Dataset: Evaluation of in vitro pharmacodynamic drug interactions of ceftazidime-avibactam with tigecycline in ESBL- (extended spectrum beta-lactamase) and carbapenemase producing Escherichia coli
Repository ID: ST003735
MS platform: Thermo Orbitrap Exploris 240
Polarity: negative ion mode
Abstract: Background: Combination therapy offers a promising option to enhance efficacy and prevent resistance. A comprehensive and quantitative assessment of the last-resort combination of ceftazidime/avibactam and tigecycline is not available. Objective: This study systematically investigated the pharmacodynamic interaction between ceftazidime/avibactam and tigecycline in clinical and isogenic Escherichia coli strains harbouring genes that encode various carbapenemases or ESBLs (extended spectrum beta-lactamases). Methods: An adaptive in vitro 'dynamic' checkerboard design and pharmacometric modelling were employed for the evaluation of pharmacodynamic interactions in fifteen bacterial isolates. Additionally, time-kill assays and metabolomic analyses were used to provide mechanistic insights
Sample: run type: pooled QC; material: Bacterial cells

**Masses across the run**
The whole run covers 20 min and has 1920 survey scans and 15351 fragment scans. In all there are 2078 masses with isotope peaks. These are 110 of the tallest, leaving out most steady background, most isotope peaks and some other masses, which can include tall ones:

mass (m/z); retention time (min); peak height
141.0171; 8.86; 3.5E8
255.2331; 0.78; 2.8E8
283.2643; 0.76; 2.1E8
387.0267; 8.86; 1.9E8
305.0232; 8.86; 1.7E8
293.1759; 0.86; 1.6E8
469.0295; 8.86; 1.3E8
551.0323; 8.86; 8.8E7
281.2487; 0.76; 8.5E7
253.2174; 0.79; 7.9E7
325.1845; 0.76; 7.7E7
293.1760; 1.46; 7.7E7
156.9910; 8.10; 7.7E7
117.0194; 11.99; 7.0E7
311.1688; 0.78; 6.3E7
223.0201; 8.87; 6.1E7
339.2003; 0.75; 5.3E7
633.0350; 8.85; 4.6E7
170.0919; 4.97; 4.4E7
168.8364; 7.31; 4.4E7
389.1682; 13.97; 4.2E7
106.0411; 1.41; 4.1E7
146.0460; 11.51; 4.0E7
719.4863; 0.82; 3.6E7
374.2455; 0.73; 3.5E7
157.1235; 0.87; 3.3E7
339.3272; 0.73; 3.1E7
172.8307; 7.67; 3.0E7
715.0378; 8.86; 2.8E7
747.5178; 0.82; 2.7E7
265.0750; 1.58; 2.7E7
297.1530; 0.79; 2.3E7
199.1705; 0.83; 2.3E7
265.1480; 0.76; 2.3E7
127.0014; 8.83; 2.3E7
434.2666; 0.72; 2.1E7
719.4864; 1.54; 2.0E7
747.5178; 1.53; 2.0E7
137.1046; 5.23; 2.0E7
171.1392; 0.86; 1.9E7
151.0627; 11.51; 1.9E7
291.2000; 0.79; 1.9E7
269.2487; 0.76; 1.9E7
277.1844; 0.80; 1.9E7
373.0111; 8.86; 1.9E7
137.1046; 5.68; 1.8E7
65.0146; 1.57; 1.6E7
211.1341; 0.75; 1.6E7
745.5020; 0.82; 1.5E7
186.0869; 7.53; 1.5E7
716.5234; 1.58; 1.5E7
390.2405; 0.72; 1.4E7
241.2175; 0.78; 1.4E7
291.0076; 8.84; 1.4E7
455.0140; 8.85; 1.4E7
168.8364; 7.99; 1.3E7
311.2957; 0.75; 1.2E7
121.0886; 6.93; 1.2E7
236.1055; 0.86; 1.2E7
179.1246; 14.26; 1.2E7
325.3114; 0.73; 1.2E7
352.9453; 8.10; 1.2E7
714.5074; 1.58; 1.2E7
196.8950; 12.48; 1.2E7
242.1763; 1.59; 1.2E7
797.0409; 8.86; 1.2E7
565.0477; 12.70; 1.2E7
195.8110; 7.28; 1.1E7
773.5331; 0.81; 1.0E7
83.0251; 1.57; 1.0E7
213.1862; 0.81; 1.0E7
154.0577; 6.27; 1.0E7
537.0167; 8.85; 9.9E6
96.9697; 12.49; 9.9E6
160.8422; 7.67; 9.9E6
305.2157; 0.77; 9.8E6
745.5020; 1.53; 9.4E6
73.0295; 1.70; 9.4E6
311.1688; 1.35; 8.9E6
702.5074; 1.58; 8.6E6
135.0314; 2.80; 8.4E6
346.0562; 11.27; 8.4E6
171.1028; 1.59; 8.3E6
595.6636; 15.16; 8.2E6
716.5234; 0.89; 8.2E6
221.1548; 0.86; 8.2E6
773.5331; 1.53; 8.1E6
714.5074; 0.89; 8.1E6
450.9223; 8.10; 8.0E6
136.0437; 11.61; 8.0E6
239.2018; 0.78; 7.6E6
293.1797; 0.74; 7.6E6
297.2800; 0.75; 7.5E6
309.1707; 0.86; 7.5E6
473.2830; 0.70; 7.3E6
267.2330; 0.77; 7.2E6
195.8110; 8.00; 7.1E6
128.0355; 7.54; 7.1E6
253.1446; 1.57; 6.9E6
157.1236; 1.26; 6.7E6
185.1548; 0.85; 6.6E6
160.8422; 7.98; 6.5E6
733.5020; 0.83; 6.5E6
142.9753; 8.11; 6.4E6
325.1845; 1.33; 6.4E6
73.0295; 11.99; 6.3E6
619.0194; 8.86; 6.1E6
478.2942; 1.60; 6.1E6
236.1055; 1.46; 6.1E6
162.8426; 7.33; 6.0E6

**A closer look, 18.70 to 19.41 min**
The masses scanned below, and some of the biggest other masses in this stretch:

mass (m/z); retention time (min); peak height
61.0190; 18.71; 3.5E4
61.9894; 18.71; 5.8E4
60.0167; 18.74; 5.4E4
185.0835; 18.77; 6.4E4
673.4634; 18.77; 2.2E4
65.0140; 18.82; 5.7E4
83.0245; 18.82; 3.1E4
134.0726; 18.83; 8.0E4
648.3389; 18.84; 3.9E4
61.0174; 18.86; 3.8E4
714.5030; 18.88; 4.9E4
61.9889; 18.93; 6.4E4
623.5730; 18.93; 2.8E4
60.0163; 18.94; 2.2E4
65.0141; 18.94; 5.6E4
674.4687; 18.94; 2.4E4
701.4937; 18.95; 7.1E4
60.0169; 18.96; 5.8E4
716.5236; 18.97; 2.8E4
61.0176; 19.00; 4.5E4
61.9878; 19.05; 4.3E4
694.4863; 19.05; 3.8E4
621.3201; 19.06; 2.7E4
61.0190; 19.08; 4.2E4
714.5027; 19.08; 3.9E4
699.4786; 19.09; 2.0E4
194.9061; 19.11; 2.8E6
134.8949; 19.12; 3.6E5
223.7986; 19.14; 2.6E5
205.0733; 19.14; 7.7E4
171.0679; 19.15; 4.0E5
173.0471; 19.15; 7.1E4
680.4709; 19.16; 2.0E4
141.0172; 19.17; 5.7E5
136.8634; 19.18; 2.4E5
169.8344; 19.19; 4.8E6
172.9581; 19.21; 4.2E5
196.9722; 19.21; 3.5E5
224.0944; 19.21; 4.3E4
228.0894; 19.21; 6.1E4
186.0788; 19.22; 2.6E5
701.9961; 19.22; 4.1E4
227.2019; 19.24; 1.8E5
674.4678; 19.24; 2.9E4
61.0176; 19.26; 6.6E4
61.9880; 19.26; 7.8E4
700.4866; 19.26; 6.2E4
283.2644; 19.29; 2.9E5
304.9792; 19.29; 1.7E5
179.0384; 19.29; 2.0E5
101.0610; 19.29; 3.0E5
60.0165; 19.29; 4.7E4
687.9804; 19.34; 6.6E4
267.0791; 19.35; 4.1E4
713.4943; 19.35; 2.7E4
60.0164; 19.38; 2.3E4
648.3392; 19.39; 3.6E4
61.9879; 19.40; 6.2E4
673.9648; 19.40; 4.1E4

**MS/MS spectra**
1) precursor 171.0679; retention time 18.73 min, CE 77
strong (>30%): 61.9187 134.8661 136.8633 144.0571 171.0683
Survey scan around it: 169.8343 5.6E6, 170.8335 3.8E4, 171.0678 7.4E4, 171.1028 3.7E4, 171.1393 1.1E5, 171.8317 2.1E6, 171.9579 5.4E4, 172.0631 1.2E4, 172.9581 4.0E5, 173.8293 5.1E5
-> Composition C9H7N4-; not identified further. A better scan would help confirm this. The spectrum may be mixed.

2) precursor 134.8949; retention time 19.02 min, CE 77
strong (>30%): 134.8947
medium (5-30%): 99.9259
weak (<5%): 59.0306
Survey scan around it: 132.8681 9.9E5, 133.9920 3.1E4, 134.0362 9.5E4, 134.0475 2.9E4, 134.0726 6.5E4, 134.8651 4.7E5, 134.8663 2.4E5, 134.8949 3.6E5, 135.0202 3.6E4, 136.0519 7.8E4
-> Likely inorganic or metal-containing ion. A better scan would help confirm this. Confidence 0.78. The spectrum may be mixed.

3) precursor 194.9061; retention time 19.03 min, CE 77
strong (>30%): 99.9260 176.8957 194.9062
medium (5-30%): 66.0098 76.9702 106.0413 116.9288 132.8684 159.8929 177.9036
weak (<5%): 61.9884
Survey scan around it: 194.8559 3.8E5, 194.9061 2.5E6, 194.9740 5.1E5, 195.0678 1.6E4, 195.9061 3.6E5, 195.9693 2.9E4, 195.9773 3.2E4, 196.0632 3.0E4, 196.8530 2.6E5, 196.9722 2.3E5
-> Likely inorganic or metal-containing ion. Confidence 0.80.

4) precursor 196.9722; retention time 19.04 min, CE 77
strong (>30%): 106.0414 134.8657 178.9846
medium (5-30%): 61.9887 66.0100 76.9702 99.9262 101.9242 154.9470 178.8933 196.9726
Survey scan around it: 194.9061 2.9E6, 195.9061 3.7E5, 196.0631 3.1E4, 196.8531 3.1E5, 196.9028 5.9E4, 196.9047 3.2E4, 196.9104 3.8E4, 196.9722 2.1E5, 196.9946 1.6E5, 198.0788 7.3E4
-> Likely inorganic or metal-containing ion. Confidence 0.80. The spectrum may be mixed.

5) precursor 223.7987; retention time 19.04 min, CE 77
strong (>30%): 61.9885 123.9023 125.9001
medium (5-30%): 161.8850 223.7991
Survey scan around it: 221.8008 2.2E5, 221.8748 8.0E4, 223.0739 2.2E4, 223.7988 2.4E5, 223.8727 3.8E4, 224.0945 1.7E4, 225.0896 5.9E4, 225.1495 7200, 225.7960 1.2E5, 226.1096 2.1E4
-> Likely inorganic or metal-containing ion. Confidence 0.80.

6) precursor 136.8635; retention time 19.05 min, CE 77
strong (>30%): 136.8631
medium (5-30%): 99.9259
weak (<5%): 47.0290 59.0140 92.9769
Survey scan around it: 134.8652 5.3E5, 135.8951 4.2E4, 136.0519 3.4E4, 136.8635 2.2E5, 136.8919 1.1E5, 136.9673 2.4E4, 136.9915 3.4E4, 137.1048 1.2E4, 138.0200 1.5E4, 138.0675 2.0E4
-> Likely inorganic or metal-containing ion. A better scan would help confirm this. Confidence 0.78.

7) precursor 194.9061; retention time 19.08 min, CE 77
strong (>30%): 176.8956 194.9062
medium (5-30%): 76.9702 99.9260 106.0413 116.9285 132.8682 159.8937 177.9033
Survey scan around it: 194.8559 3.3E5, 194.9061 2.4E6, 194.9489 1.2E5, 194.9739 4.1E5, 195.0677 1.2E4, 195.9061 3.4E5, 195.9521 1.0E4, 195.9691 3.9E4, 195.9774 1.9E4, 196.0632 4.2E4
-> Likely inorganic or metal-containing ion. Confidence 0.80.

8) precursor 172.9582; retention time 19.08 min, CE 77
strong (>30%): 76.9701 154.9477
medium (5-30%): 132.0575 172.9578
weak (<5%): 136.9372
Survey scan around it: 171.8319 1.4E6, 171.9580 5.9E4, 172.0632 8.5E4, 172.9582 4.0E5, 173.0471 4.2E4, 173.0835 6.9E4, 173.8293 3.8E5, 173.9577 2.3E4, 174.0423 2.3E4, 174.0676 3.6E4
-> Best ion formula, uncertain: C2H5O5S2-. A better scan would help confirm this. Confidence 0.84.
Assigned peaks: m/z 76.9701 CHO2S- | m/z 136.9372 C2HO3S2- | m/z 154.9477 C2H3O4S2- | m/z 172.9578 C2H5O5S2- precursor

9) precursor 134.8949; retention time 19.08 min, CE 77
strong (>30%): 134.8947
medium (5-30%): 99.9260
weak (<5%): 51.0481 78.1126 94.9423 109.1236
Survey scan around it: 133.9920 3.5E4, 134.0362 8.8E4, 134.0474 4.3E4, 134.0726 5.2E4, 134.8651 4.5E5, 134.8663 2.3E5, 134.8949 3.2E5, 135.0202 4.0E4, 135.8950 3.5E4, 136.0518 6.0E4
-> Likely inorganic or metal-containing ion. A better scan would help confirm this. Confidence 0.78. The spectrum may be mixed.

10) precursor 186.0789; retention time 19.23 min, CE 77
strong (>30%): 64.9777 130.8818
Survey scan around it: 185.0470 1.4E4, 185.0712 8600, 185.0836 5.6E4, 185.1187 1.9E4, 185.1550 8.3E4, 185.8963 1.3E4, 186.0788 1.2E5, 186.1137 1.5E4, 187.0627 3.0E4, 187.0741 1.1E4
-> Composition C9H8N5-; not identified further. A better scan would help confirm this. Much of the strong signal is not assigned to this ion.

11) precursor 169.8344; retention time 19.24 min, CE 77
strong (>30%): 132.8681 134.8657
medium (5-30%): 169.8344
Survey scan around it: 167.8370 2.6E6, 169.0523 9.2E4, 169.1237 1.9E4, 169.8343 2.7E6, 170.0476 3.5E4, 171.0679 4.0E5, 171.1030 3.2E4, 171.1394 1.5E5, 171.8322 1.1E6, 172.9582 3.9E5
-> Likely inorganic or metal-containing ion. A better scan would help confirm this. Confidence 0.77.

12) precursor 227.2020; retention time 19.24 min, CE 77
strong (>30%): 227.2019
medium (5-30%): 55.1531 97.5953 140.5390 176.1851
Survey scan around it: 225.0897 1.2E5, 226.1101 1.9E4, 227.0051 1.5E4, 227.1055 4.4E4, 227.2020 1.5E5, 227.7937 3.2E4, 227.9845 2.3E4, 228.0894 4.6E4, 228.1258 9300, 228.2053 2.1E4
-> Composition C14H27O2-; not identified further. A better scan would help confirm this.

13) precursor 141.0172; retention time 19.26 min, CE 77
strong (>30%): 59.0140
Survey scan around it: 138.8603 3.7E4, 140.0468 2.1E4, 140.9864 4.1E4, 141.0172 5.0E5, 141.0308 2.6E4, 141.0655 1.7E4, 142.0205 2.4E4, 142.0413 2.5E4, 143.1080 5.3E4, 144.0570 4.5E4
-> Best ion formula, uncertain: C4H6NaO4-. This ion alone may not settle the call. Confidence 0.61.
Assigned peaks: m/z 59.0140 C2H3O2-

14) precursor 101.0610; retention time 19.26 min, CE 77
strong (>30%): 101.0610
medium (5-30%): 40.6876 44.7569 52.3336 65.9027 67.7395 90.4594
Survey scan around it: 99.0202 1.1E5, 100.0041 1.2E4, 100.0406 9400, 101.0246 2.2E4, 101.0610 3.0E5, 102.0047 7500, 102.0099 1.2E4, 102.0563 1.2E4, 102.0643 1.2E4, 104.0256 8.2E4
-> Composition C5H9O2-; not identified further. A better scan would help confirm this.

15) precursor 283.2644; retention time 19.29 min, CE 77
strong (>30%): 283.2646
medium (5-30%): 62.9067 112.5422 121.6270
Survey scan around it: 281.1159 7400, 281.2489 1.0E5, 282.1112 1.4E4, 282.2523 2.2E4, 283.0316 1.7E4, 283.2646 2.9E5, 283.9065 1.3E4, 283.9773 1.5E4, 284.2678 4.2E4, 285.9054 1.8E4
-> Composition C18H35O2-; not identified further. A better scan would help confirm this.

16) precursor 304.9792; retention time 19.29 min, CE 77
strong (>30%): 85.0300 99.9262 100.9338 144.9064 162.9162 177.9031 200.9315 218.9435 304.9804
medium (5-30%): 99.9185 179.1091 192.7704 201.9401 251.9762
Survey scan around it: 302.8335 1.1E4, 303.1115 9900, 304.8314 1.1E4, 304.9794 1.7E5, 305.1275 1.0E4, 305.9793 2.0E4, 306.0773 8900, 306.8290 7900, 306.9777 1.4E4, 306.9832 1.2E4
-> Likely inorganic or metal-containing ion. Confidence 0.80.

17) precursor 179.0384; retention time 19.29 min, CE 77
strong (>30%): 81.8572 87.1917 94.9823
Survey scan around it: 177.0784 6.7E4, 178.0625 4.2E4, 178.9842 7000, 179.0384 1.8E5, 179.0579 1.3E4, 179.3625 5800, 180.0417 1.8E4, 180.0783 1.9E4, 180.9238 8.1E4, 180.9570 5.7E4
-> Best ion formula, uncertain: C6H11O4S-. A better scan would help confirm this. Much of the strong signal is not assigned to this ion.

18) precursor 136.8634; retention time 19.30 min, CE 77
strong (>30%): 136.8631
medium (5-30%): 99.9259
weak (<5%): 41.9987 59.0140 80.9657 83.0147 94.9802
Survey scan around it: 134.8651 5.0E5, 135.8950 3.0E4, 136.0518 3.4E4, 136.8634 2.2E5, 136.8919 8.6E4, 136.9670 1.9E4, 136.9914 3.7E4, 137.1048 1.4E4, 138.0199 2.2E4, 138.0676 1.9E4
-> Likely inorganic or metal-containing ion. Confidence 0.80.

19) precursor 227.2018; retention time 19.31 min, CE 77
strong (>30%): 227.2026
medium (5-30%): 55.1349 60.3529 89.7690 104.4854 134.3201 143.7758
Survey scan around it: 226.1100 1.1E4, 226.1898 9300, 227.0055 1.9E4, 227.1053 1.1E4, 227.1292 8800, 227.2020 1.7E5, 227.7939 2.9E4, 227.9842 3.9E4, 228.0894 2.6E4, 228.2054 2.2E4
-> Composition C14H27O2-; not identified further. A better scan would help confirm this.

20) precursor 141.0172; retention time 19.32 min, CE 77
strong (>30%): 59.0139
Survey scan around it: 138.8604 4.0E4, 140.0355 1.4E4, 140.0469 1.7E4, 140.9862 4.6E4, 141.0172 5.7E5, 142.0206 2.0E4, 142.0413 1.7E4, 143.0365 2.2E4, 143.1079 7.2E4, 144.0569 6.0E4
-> Best ion formula, uncertain: C4H6NaO4-. This ion alone may not settle the call. Confidence 0.79.
Assigned peaks: m/z 59.0139 C2H3O2-

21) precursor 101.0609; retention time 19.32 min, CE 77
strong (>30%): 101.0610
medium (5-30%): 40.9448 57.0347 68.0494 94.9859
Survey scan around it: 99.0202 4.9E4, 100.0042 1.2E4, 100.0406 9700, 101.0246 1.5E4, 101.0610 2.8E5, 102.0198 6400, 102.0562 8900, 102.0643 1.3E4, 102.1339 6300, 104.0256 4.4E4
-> C5H9O2-; most likely C5H10O2 as [M-H]-. No structure assigned.

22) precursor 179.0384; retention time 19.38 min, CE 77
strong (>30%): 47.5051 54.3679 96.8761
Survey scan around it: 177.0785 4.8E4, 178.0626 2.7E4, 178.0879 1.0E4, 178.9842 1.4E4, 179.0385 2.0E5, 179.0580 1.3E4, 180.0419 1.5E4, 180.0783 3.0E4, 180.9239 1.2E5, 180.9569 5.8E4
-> Best ion formula, uncertain: C6H11O4S-. A better scan would help confirm this. Much of the strong signal is not assigned to this ion.

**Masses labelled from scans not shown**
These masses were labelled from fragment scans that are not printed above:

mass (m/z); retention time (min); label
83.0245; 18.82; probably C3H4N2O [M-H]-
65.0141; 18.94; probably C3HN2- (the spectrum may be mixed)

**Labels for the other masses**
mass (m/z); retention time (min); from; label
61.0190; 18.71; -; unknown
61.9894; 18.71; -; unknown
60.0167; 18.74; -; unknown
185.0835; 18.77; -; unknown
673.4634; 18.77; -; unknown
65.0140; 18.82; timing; probably [M-H-H2O]- of the molecule that gives 83.0245 (C3H4N2O)
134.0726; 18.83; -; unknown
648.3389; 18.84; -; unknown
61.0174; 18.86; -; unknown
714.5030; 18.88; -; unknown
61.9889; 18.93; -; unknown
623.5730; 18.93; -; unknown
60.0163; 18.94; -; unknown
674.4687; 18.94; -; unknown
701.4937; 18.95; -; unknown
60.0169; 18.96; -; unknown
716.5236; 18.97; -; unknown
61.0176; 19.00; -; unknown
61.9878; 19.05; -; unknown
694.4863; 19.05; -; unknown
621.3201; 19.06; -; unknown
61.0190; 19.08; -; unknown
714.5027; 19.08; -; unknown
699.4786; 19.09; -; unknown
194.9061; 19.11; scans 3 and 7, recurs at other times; probably an inorganic or metal-containing ion (perhaps background, or a peak's tail)
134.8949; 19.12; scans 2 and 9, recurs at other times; probably an inorganic or metal-containing ion (perhaps background, or a peak's tail)
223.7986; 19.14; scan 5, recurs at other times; probably an inorganic or metal-containing ion (perhaps background, or a peak's tail)
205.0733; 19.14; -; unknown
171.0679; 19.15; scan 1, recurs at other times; probably C9H7N4- (the spectrum may be mixed) (perhaps background, or a peak's tail)
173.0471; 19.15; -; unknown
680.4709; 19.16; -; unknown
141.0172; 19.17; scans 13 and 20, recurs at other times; tentatively C4H6NaO4- (perhaps background, or a peak's tail)
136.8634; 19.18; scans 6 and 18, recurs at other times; probably an inorganic or metal-containing ion (perhaps background, or a peak's tail)
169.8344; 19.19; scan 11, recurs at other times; probably an inorganic or metal-containing ion (perhaps background, or a peak's tail)
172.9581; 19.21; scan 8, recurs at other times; tentatively C2H5O5S2- (perhaps background, or a peak's tail)
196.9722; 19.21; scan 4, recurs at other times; probably an inorganic or metal-containing ion (perhaps background, or a peak's tail)
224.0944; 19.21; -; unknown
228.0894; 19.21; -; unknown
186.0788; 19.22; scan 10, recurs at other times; probably C9H8N5- (the spectrum may be mixed) (perhaps background, or a peak's tail)
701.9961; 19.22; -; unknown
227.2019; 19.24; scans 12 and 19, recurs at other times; probably C14H27O2- (perhaps background, or a peak's tail)
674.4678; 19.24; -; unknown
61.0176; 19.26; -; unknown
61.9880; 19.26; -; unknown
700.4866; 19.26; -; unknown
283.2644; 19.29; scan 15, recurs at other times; probably C18H35O2- (perhaps background, or a peak's tail)
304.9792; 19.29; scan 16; probably an inorganic or metal-containing ion
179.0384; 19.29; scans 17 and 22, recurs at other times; tentatively C6H11O4S- (the spectrum may be mixed) (perhaps background, or a peak's tail)
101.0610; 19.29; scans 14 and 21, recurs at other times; probably C5H10O2 [M-H]- (perhaps background, or a peak's tail)
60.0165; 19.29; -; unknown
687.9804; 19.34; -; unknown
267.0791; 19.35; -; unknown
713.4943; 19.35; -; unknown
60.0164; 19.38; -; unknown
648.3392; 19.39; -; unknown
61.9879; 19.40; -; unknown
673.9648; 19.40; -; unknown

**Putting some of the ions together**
- At 18.82 min, 2 masses probably come from one molecule, C3H4N2O: 83.0245 [M-H]- and 65.0140 [M-H-H2O]-.